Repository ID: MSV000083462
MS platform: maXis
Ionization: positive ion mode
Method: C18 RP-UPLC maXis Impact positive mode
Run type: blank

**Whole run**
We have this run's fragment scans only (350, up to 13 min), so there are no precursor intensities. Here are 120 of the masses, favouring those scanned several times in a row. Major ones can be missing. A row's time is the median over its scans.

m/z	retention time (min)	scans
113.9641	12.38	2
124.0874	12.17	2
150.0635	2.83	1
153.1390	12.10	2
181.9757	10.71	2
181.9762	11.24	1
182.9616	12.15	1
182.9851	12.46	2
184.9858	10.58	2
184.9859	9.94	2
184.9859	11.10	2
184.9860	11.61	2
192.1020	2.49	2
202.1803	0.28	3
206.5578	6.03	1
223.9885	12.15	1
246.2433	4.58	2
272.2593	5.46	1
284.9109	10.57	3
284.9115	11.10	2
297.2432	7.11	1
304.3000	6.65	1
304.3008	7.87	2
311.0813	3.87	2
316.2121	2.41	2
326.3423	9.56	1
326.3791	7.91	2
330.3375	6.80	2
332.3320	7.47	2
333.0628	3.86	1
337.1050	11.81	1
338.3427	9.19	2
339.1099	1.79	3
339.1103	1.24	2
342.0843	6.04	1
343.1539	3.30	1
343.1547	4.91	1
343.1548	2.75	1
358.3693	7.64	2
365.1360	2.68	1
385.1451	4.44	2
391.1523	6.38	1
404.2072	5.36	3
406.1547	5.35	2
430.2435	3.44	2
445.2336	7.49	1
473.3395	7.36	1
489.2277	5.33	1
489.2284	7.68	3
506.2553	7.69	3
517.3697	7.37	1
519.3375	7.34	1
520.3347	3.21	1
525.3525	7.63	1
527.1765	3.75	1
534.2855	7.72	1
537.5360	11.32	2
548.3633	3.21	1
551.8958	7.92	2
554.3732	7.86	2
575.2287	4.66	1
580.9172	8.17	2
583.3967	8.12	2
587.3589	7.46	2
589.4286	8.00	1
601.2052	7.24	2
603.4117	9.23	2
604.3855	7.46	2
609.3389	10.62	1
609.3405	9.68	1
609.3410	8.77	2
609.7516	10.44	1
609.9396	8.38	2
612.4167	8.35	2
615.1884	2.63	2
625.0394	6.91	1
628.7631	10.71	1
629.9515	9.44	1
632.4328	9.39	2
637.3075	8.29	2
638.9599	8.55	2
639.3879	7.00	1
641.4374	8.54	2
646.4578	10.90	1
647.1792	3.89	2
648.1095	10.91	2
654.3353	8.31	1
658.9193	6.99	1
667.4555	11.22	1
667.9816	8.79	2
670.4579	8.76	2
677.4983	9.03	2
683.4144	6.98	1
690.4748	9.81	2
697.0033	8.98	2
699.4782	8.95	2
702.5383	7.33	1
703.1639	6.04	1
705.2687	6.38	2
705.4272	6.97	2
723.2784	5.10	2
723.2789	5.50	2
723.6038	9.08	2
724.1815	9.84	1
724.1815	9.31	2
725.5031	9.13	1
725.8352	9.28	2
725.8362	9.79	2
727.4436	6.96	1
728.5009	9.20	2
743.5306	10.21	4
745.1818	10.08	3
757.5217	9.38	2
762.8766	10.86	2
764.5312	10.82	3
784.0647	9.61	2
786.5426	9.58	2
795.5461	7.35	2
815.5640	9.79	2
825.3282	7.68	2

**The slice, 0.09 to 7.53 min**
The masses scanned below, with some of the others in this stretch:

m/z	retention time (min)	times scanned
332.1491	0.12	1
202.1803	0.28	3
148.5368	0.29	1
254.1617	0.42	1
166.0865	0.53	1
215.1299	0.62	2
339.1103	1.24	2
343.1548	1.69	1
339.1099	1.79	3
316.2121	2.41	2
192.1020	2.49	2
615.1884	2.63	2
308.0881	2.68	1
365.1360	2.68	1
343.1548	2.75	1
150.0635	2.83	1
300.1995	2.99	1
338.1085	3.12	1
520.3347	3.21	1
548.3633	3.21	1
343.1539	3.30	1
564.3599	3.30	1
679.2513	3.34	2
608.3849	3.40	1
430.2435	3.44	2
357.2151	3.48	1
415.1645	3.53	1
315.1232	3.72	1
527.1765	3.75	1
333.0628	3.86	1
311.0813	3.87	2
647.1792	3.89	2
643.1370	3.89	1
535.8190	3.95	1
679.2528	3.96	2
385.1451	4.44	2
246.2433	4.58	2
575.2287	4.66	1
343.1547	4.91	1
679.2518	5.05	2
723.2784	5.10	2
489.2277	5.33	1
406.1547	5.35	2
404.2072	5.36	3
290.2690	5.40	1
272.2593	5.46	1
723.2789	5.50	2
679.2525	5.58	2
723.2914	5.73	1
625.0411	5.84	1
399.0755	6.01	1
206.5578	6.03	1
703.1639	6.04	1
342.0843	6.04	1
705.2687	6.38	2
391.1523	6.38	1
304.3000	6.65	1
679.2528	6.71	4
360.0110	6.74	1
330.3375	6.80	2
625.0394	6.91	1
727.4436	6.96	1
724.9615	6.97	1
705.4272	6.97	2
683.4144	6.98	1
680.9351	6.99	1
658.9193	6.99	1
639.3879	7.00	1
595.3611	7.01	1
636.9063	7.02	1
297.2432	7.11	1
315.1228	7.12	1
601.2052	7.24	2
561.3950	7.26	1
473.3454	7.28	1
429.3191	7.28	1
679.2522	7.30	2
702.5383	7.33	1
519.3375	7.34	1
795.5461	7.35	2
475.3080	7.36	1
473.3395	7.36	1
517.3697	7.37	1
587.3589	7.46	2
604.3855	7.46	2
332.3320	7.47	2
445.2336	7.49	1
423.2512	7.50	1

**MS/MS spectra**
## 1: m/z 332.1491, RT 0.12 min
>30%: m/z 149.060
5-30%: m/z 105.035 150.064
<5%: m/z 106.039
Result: [M+NH4]+ of C18H18O5: Diethylene glycol dibenzoate, O=C(OCCOCCOC(=O)c1ccccc1)c1ccccc1. Class: Benzene and substituted derivatives.
Possible structures for C18H18O5 [M+NH4]+ (probability): Diethylene glycol dibenzoate, O=C(OCCOCCOC(=O)c1ccccc1)c1ccccc1 0.97; something else 0.03
Peak assignments: m/z 105.035 C7H5O+ benzoyl; m/z 149.060 C9H9O2+ (C9H13NO3 lost)

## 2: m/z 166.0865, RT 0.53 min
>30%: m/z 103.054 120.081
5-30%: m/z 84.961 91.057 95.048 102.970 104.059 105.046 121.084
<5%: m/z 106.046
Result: [M+H]+ of C9H11NO2: Phenylalanine, NC(Cc1ccccc1)C(=O)O.
Possible structures for C9H11NO2 [M+H]+ (probability): Phenylalanine, NC(Cc1ccccc1)C(=O)O 0.92; something else 0.08
Peak assignments: m/z 95.048 C6H7O+ (C3H5NO lost); m/z 103.054 C8H7+ (CH5NO2 lost); m/z 120.081 C8H10N+ phenylalanine immonium

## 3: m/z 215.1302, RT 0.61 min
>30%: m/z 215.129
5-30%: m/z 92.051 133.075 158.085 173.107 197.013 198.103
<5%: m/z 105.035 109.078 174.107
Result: Composition C12H15N4+; not identified further.
Peak assignments: m/z 92.051 C6H6N+ (C6H9N3 lost); m/z 109.078 C6H9N2+ (C6H6N2 lost); m/z 133.075 C8H9N2+ (C4H6N2 lost); m/z 173.107 C11H13N2+ (CH2N2 lost); m/z 198.103 C12H12N3+ (NH3 lost); m/z 215.129 C12H15N4+ (precursor)

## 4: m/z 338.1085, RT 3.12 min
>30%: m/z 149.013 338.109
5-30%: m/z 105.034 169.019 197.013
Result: Tentative composition C18H18NaO5+. The selected precursor is its M+1 isotope peak.

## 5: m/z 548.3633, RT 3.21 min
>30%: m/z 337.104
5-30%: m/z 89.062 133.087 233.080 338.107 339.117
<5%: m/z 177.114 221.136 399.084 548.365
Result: Tentative composition C24H54NO12+. This scan alone may not settle the call. Much of the strong signal is not assigned to this ion.

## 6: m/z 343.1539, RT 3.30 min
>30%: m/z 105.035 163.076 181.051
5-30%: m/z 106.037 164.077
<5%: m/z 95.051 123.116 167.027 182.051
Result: [M+H]+ of C20H22O5; best candidate, uncertain: Di(propylene glycol) dibenzoate, CC(COCC(C)OC(=O)c1ccccc1)OC(=O)c1ccccc1.
Possible structures for C20H22O5 [M+H]+ (probability): Di(propylene glycol) dibenzoate, CC(COCC(C)OC(=O)c1ccccc1)OC(=O)c1ccccc1 0.59; 2-(2-benzoyloxypropoxy)propyl benzoate, CC(COC(=O)c1ccccc1)OCC(C)OC(=O)c1ccccc1 0.11; 3-(3-benzoyloxypropoxy)propyl benzoate, O=C(OCCCOCCCOC(=O)c1ccccc1)c1ccccc1 0.10; 2-(1-benzoyloxypropan-2-yloxy)propyl benzoate, CC(COC(=O)c1ccccc1)OC(C)COC(=O)c1ccccc1 0.09; something else 0.11
Peak assignments: m/z 105.035 C7H5O+; m/z 123.116 C9H15+; m/z 163.076 C10H11O2+ (C10H12O3 lost); m/z 181.051 C9H9O4+ (C11H14O lost)

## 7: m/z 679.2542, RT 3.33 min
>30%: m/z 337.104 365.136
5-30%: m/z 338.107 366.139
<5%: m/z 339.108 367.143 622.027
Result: Tentative composition C38H40NaO10+. Another ion of the same compound would help confirm this.

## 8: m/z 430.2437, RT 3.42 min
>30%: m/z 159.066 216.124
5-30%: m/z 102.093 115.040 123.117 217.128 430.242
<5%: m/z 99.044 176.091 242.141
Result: [M+H]+ of C21H35NO8, probably COC(=O)CCC(=O)OCCN1C(C)(C)CC(OC(=O)CCC(=O)OC)CC1(C)C.
Possible structures for C21H35NO8 [M+H]+ (probability): COC(=O)CCC(=O)OCCN1C(C)(C)CC(OC(=O)CCC(=O)OC)CC1(C)C 0.78; something else 0.22
Peak assignments: m/z 99.044 C5H7O2+; m/z 102.093 C5H12NO+; m/z 115.040 C5H7O3+; m/z 123.117 C9H15+; m/z 159.066 C7H11O4+; m/z 176.091 C7H14NO4+; m/z 216.124 C10H18NO4+; m/z 242.141 C12H20NO4+ (C9H16O4 lost); m/z 430.242 C21H36NO8+ (precursor)

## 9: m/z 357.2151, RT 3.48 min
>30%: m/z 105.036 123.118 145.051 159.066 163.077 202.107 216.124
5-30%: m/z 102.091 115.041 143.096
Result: Low-mass fragments fit 123.118 C9H15+.

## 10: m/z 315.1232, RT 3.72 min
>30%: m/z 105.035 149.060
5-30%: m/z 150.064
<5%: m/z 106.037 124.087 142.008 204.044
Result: [M+H]+ of C18H18O5; best candidate, uncertain: Diethylene glycol dibenzoate, O=C(OCCOCCOC(=O)c1ccccc1)c1ccccc1.
Possible structures for C18H18O5 [M+H]+ (probability): Diethylene glycol dibenzoate, O=C(OCCOCCOC(=O)c1ccccc1)c1ccccc1 0.56; something else 0.44
Peak assignments: m/z 105.035 C7H5O+; m/z 149.060 C9H9O2+ (C9H10O3 lost)

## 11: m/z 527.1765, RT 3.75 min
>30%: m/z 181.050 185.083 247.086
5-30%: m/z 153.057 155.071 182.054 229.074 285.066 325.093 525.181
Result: Tentatively COc1cc(C(=O)OCC2OC(Oc3cc(OC)c(OC)c(OC)c3)C(O)C(O)C2O)cc(OC)c1O or a related isomer (C24H30O13, [M+H]+).
Possible structures for C24H30O13 [M+H]+ (probability): COc1cc(C(=O)OCC2OC(Oc3cc(OC)c(OC)c(OC)c3)C(O)C(O)C2O)cc(OC)c1O 0.12; COc1cc(OC)c(OC2OC(COC(=O)c3cc(OC)c(O)c(OC)c3)C(O)C(O)C2O)c(OC)c1 (in silico) 0.04; something else 0.84
Peak assignments: m/z 155.071 C8H11O3+; m/z 181.050 C9H9O4+; m/z 185.083 C9H13O4+; m/z 229.074 C10H13O6+; m/z 325.093 C15H17O8+

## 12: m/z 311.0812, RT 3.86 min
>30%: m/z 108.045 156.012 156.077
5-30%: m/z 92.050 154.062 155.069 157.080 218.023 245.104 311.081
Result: [M+H]+ of C12H14N4O4S, probably Sulfadimethoxine, COc1cc(NS(=O)(=O)c2ccc(N)cc2)nc(OC)n1.
Possible structures for C12H14N4O4S [M+H]+ (probability): Sulfadimethoxine, COc1cc(NS(=O)(=O)c2ccc(N)cc2)nc(OC)n1 0.79; sulphamoprine, COc1cc(OC)nc(NS(=O)(=O)c2ccc(N)cc2)n1 0.09; Sulfadoxine, COc1ncnc(NS(=O)(=O)c2ccc(N)cc2)c1OC 0.05; something else 0.07
Peak assignments: m/z 92.050 C6H6N+; m/z 108.045 C6H6NO+; m/z 154.062 C6H8N3O2+ (C6H7NO2S lost); m/z 156.012 C6H6NO2S+ (C6H9N3O2 lost); m/z 156.077 C6H10N3O2+ (C6H5NO2S lost); m/z 218.023 C6H8N3O4S+ (C6H7N lost); m/z 245.104 C12H13N4O2+ (H2O2S lost); m/z 311.081 C12H15N4O4S+ (precursor)

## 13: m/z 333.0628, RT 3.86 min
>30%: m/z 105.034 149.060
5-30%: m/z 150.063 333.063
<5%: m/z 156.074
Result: Appears at about the same time as scan 12, and together they fit one molecule, C12H14N4O4S, as [M+H]+ there and [M+Na]+ here. [M+Na]+ of C12H14N4O4S, probably Sulfadimethoxine, COc1cc(NS(=O)(=O)c2ccc(N)cc2)nc(OC)n1. Another ion of the same compound would help confirm this.
Peak assignments: m/z 105.034 C7H5O+; m/z 149.060 C9H9O2+ (C3H5N4NaO2S lost); m/z 333.063 C12H14N4NaO4S+ (precursor)

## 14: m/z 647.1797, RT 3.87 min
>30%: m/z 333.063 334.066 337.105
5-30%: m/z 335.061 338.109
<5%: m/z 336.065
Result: Tentative formulas, best first: C27H35O18+ 0.36; C34H31O13+ 0.14.

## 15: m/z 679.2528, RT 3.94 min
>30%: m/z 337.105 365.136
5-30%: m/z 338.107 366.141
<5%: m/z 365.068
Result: Tentative formulas, best first: C40H39O10+ 0.18.

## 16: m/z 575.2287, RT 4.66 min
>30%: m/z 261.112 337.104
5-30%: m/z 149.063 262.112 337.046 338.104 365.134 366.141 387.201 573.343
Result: Tentative composition C31H36NaO9+. This scan alone may not settle the call.
Peak assignments: m/z 337.104 C18H18NaO5+; m/z 365.134 C20H22NaO5+

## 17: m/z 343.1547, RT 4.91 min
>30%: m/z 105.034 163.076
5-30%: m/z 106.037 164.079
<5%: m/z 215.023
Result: [M+H]+ of C20H22O5; best candidate, uncertain: Di(propylene glycol) dibenzoate, CC(COCC(C)OC(=O)c1ccccc1)OC(=O)c1ccccc1.
Possible structures for C20H22O5 [M+H]+ (probability): Di(propylene glycol) dibenzoate, CC(COCC(C)OC(=O)c1ccccc1)OC(=O)c1ccccc1 0.61; 2-(2-benzoyloxypropoxy)propyl benzoate, CC(COC(=O)c1ccccc1)OCC(C)OC(=O)c1ccccc1 0.11; 3-(3-benzoyloxypropoxy)propyl benzoate, O=C(OCCCOCCCOC(=O)c1ccccc1)c1ccccc1 0.10; 2-(1-benzoyloxypropan-2-yloxy)propyl benzoate, CC(COC(=O)c1ccccc1)OC(C)COC(=O)c1ccccc1 0.09; something else 0.09
Peak assignments: m/z 105.034 C7H5O+; m/z 163.076 C10H11O2+ (C10H12O3 lost)

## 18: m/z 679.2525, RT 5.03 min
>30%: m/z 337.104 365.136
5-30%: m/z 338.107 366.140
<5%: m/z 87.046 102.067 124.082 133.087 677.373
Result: Tentative formulas, best first: C40H39O10+ 0.21.

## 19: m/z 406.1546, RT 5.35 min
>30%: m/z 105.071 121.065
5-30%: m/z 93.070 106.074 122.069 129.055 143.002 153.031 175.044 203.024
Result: No confident match or formula.

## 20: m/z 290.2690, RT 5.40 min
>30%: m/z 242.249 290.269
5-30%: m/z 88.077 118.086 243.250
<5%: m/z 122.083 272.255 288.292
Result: Likely formula C16H35NO3 ([M+H]+, ion C16H36NO3+).
Possible structures for C16H35NO3 [M+H]+ (probability): N,N-bis(2-hydroxyethyl)dodecan-1-amine oxide, CCCCCCCCCCCC[N+]([O-])(CCO)CCO 0.46; something else 0.54
Peak assignments: m/z 88.077 C4H10NO+; m/z 118.086 C5H12NO2+ (C11H24O lost); m/z 122.083 C4H12NO3+ (C12H24 lost); m/z 242.249 C15H32NO+ (CH4O2 lost); m/z 290.269 C16H36NO3+ (precursor)

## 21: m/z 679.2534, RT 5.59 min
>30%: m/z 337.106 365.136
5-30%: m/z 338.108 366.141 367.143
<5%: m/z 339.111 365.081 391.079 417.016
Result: Tentative formulas, best first: C40H39O10+ 0.19.

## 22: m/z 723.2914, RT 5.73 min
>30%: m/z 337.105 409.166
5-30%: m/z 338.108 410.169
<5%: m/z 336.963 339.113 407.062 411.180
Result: Tentative formulas, best first: C29H47N4O17+ 0.10.

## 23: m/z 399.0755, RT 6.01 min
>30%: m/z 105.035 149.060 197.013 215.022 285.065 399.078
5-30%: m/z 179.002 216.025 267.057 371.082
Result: Neutral losses: CO to 371.082. Tentative formulas, best first: C18H15N4O5S+ 0.10.

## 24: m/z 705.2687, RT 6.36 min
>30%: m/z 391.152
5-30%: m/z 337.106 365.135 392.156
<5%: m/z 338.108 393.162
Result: Tentative formulas, best first: C42H41O10+ 0.14.

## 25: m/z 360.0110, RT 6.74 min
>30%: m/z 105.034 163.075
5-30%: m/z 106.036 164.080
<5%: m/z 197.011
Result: Tentative formulas, best first: C15H10N3O4S2+ 0.26.

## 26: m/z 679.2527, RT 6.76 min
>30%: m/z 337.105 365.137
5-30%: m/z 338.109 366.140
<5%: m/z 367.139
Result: Tentative formulas, best first: C40H39O10+ 0.14.

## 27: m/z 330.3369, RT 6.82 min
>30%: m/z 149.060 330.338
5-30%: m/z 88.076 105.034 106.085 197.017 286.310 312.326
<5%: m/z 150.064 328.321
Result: Composition C20H44NO2+; not identified further.

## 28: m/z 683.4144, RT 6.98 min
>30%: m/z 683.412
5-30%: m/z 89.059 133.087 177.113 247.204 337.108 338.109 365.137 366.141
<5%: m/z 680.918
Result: Low-mass fragments fit 89.059 C4H9O2+. Tentative formulas, best first: C40H59O9+ 0.12.

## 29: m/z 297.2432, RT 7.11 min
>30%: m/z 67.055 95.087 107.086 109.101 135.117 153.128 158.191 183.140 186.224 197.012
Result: Composition C18H33O3+; not identified further. This scan alone may not settle the call.
Peak assignments: m/z 67.055 C5H7+; m/z 95.087 C7H11+; m/z 107.086 C8H11+ (C10H22O3 lost); m/z 109.101 C8H13+ (C10H20O3 lost); m/z 135.117 C10H15+ (C8H18O3 lost); m/z 153.128 C10H17O+ (C8H16O2 lost); m/z 183.140 C11H19O2+ (C7H14O lost)

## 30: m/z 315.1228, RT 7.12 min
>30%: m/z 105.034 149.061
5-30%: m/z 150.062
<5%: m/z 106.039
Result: Likely Diethylene glycol dibenzoate, O=C(OCCOCCOC(=O)c1ccccc1)c1ccccc1 or a close isomer (C18H18O5, [M+H]+).
Possible structures for C18H18O5 [M+H]+ (probability): Diethylene glycol dibenzoate, O=C(OCCOCCOC(=O)c1ccccc1)c1ccccc1 0.42; something else 0.58
Peak assignments: m/z 105.034 C7H5O+; m/z 149.061 C9H9O2+ (C9H10O3 lost)

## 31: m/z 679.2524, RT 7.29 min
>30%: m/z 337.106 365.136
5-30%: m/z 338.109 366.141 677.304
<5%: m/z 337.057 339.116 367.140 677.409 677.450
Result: Tentative formulas, best first: C40H39O10+ 0.11.

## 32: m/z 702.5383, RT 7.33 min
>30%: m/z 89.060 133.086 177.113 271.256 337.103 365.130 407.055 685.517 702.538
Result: Tentative composition C35H76NO12+.
Possible structures for C35H72O12 [M+NH4]+ (probability): CCCCCCCCCCCCCOCCOCCOCCOCCOCCOCCOCCOCCOCCOCCOCCO 0.38; CC(C)CCCCCCCCCCOCCOCCOCCOCCOCCOCCOCCOCCOCCOCCOCCO 0.03; something else 0.59
Peak assignments: m/z 89.060 C4H9O2+; m/z 133.086 C6H13O3+; m/z 177.113 C8H17O4+; m/z 685.517 C35H73O12+ (NH3 lost); m/z 702.538 C35H76NO12+ (precursor)

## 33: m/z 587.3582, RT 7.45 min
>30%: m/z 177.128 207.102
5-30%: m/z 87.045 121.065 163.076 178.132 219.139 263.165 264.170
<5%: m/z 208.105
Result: Level 2: C34H50O8 | [M+H]+ | Cc1cc(CCC(=O)OCCOCCOCCOC(=O)CCc2cc(C)c(O)c(C(C)(C)C)c2)cc(C(C)(C)C)c1O.
Peak assignments: m/z 87.045 C4H7O2+; m/z 121.065 C8H9O+; m/z 163.076 C10H11O2+; m/z 177.128 C12H17O+; m/z 207.102 C12H15O3+; m/z 219.139 C14H19O2+; m/z 263.165 C16H23O3+

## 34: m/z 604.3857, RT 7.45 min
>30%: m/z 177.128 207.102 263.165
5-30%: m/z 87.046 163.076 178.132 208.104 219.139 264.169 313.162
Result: Appears at about the same time as scan 33, and the two masses fit one molecule, C34H50O8, as [M+H]+ there and [M+NH4]+ here. [M+NH4]+ of C34H50O8, probably Cc1cc(CCC(=O)OCCOCCOCCOC(=O)CCc2cc(C)c(O)c(C(C)(C)C)c2)cc(C(C)(C)C)c1O. Class: Benzene and substituted derivatives.
Possible structures for C34H50O8 [M+NH4]+ (probability): Cc1cc(CCC(=O)OCCOCCOCCOC(=O)CCc2cc(C)c(O)c(C(C)(C)C)c2)cc(C(C)(C)C)c1O 0.85; something else 0.15
Peak assignments: m/z 87.046 C4H7O2+; m/z 163.076 C10H11O2+; m/z 177.128 C12H17O+; m/z 207.102 C12H15O3+; m/z 219.139 C14H19O2+; m/z 263.165 C16H23O3+

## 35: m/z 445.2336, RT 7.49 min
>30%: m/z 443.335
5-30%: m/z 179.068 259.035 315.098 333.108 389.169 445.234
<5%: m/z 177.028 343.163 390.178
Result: Tentative composition C20H39NaO7P+. Much of the strong signal is not assigned to this ion.

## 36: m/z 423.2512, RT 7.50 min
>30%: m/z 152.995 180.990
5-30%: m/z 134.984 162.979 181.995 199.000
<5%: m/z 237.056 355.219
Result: [M+H]+ of C20H39O7P; best candidate, uncertain: dibutyl 2-dibutoxyphosphorylbutanedioate, CCCCOC(=O)CC(C(=O)OCCCC)P(=O)(OCCCC)OCCCC. This scan alone may not settle the call.
Possible structures for C20H39O7P [M+H]+ (probability): dibutyl 2-dibutoxyphosphorylbutanedioate, CCCCOC(=O)CC(C(=O)OCCCC)P(=O)(OCCCC)OCCCC 0.58; something else 0.42
Peak assignments: m/z 134.984 C3H4O4P+; m/z 152.995 C3H6O5P+; m/z 162.979 C4H4O5P+; m/z 180.990 C4H6O6P+; m/z 199.000 C4H8O7P+

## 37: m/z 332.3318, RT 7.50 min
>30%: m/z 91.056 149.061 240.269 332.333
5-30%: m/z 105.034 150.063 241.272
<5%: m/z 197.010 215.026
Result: Composition C23H42N+; not identified further. Much of the strong signal is not assigned to this ion.

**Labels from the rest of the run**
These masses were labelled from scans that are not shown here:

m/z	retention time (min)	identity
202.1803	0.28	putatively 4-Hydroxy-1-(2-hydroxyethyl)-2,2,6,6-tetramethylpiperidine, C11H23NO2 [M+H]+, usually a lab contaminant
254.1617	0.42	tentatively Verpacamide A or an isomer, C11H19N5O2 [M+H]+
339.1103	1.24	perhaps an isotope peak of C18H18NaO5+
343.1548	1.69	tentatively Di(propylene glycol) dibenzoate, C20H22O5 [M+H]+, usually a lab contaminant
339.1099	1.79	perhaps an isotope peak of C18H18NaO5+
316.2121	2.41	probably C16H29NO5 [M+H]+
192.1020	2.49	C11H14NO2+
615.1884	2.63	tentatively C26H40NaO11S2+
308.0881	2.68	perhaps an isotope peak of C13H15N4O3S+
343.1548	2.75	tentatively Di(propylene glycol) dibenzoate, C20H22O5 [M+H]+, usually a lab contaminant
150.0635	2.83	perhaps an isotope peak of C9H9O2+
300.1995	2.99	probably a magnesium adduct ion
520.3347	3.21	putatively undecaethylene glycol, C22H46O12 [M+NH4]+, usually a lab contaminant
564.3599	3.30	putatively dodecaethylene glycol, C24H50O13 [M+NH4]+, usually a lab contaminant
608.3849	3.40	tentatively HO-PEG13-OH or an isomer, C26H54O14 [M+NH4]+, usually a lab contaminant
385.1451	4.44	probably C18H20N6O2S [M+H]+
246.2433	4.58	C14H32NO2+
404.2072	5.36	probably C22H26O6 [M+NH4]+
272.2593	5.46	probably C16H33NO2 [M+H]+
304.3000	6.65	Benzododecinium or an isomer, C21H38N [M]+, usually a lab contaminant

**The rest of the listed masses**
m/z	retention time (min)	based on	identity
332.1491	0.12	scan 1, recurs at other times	Diethylene glycol dibenzoate, C18H18O5 [M+NH4]+, usually a lab contaminant (perhaps background, or a peak's tail)
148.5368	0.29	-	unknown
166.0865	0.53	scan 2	Phenylalanine, C9H11NO2 [M+H]+
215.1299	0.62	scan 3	C12H15N4+
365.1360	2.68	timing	probably [M+Na]+ of the molecule that gives 343.1548 (tentatively Di(propylene glycol) dibenzoate), usually a lab contaminant
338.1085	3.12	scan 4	perhaps an isotope peak of C18H18NaO5+
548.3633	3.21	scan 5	tentatively C24H54NO12+ (the spectrum may be mixed)
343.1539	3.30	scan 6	tentatively Di(propylene glycol) dibenzoate, C20H22O5 [M+H]+, usually a lab contaminant
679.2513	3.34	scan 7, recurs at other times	tentatively C38H40NaO10+ (perhaps background, or a peak's tail)
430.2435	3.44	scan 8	likely COC(=O)CCC(=O)OCCN1C(C)(C)CC(OC(=O)CCC(=O)OC)CC1(C)C, C21H35NO8 [M+H]+, usually a lab contaminant
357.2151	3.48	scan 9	unknown
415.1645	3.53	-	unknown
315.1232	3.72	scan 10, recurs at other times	tentatively Diethylene glycol dibenzoate, C18H18O5 [M+H]+, usually a lab contaminant (perhaps background, or a peak's tail)
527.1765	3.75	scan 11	tentatively COc1cc(C(=O)OCC2OC(Oc3cc(OC)c(OC)c(OC)c3)C(O)C(O)C2O)cc(OC)c1O or an isomer, C24H30O13 [M+H]+
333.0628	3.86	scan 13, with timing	probably [M+Na]+ of the molecule that gives 311.0813 (likely Sulfadimethoxine), often an added standard
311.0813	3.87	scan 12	likely Sulfadimethoxine, C12H14N4O4S [M+H]+, often an added standard
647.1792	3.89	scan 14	unknown
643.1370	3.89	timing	probably [2M+Na]+ of the molecule that gives 311.0813 (likely Sulfadimethoxine), often an added standard
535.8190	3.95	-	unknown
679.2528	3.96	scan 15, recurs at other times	unknown (perhaps background, or a peak's tail)
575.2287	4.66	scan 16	tentatively C31H36NaO9+
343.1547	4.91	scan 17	tentatively Di(propylene glycol) dibenzoate, C20H22O5 [M+H]+, usually a lab contaminant
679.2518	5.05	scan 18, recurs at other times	unknown (perhaps background, or a peak's tail)
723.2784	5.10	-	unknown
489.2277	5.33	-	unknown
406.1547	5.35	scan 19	unknown
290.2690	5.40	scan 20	probably C16H35NO3 [M+H]+
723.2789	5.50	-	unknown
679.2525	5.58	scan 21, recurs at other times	unknown (perhaps background, or a peak's tail)
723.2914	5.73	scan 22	unknown
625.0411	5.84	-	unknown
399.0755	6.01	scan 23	unknown
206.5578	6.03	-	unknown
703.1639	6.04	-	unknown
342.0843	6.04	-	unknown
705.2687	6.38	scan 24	unknown
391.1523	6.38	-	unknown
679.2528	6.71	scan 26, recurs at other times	unknown (perhaps background, or a peak's tail)
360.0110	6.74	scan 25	unknown
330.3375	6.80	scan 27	probably C20H44NO2+
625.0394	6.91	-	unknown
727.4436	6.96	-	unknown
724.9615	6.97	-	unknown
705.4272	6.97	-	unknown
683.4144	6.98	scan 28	unknown
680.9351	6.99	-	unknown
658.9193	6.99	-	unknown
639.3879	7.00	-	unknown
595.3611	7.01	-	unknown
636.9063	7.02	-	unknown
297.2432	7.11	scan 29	probably C18H33O3+
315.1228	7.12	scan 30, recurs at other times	likely Diethylene glycol dibenzoate or an isomer, C18H18O5 [M+H]+, usually a lab contaminant (perhaps background, or a peak's tail)
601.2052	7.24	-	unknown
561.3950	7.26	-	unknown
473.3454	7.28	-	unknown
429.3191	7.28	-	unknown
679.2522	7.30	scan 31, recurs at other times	unknown (perhaps background, or a peak's tail)
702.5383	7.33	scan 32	tentatively C35H76NO12+
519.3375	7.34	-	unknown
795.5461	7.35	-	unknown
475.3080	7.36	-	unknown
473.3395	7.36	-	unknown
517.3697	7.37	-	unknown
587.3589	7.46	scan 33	putatively Cc1cc(CCC(=O)OCCOCCOCCOC(=O)CCc2cc(C)c(O)c(C(C)(C)C)c2)cc(C(C)(C)C)c1O, C34H50O8 [M+H]+, usually a lab contaminant
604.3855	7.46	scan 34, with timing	probably [M+NH4]+ of the molecule that gives 587.3589 (C34H50O8), usually a lab contaminant
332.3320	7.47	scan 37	probably C23H42N+ (the spectrum may be mixed)
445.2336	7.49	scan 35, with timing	probably [M+Na]+ of the molecule that gives 423.2512 (tentatively dibutyl 2-dibutoxyphosphorylbutanedioate), usually a lab contaminant
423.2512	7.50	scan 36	tentatively dibutyl 2-dibutoxyphosphorylbutanedioate, C20H39O7P [M+H]+, usually a lab contaminant

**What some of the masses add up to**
- At 2.75 min, 2 masses probably come from one molecule, tentatively Di(propylene glycol) dibenzoate (C20H22O5), usually a lab contaminant: 343.1548 [M+H]+ and 365.1360 [M+Na]+.
- At 3.87 min, 3 masses probably come from one molecule, likely Sulfadimethoxine (C12H14N4O4S), often an added standard: 311.0813 [M+H]+, 333.0628 [M+Na]+ and 643.1370 [2M+Na]+.
- At 7.46 min, 2 masses probably come from one molecule, putatively Cc1cc(CCC(=O)OCCOCCOCCOC(=O)CCc2cc(C)c(O)c(C(C)(C)C)c2)cc(C(C)(C)C)c1O (C34H50O8), usually a lab contaminant: 587.3589 [M+H]+ and 604.3855 [M+NH4]+.
- At 7.50 min, 2 masses probably come from one molecule, tentatively dibutyl 2-dibutoxyphosphorylbutanedioate (C20H39O7P), usually a lab contaminant: 423.2512 [M+H]+ and 445.2336 [M+Na]+.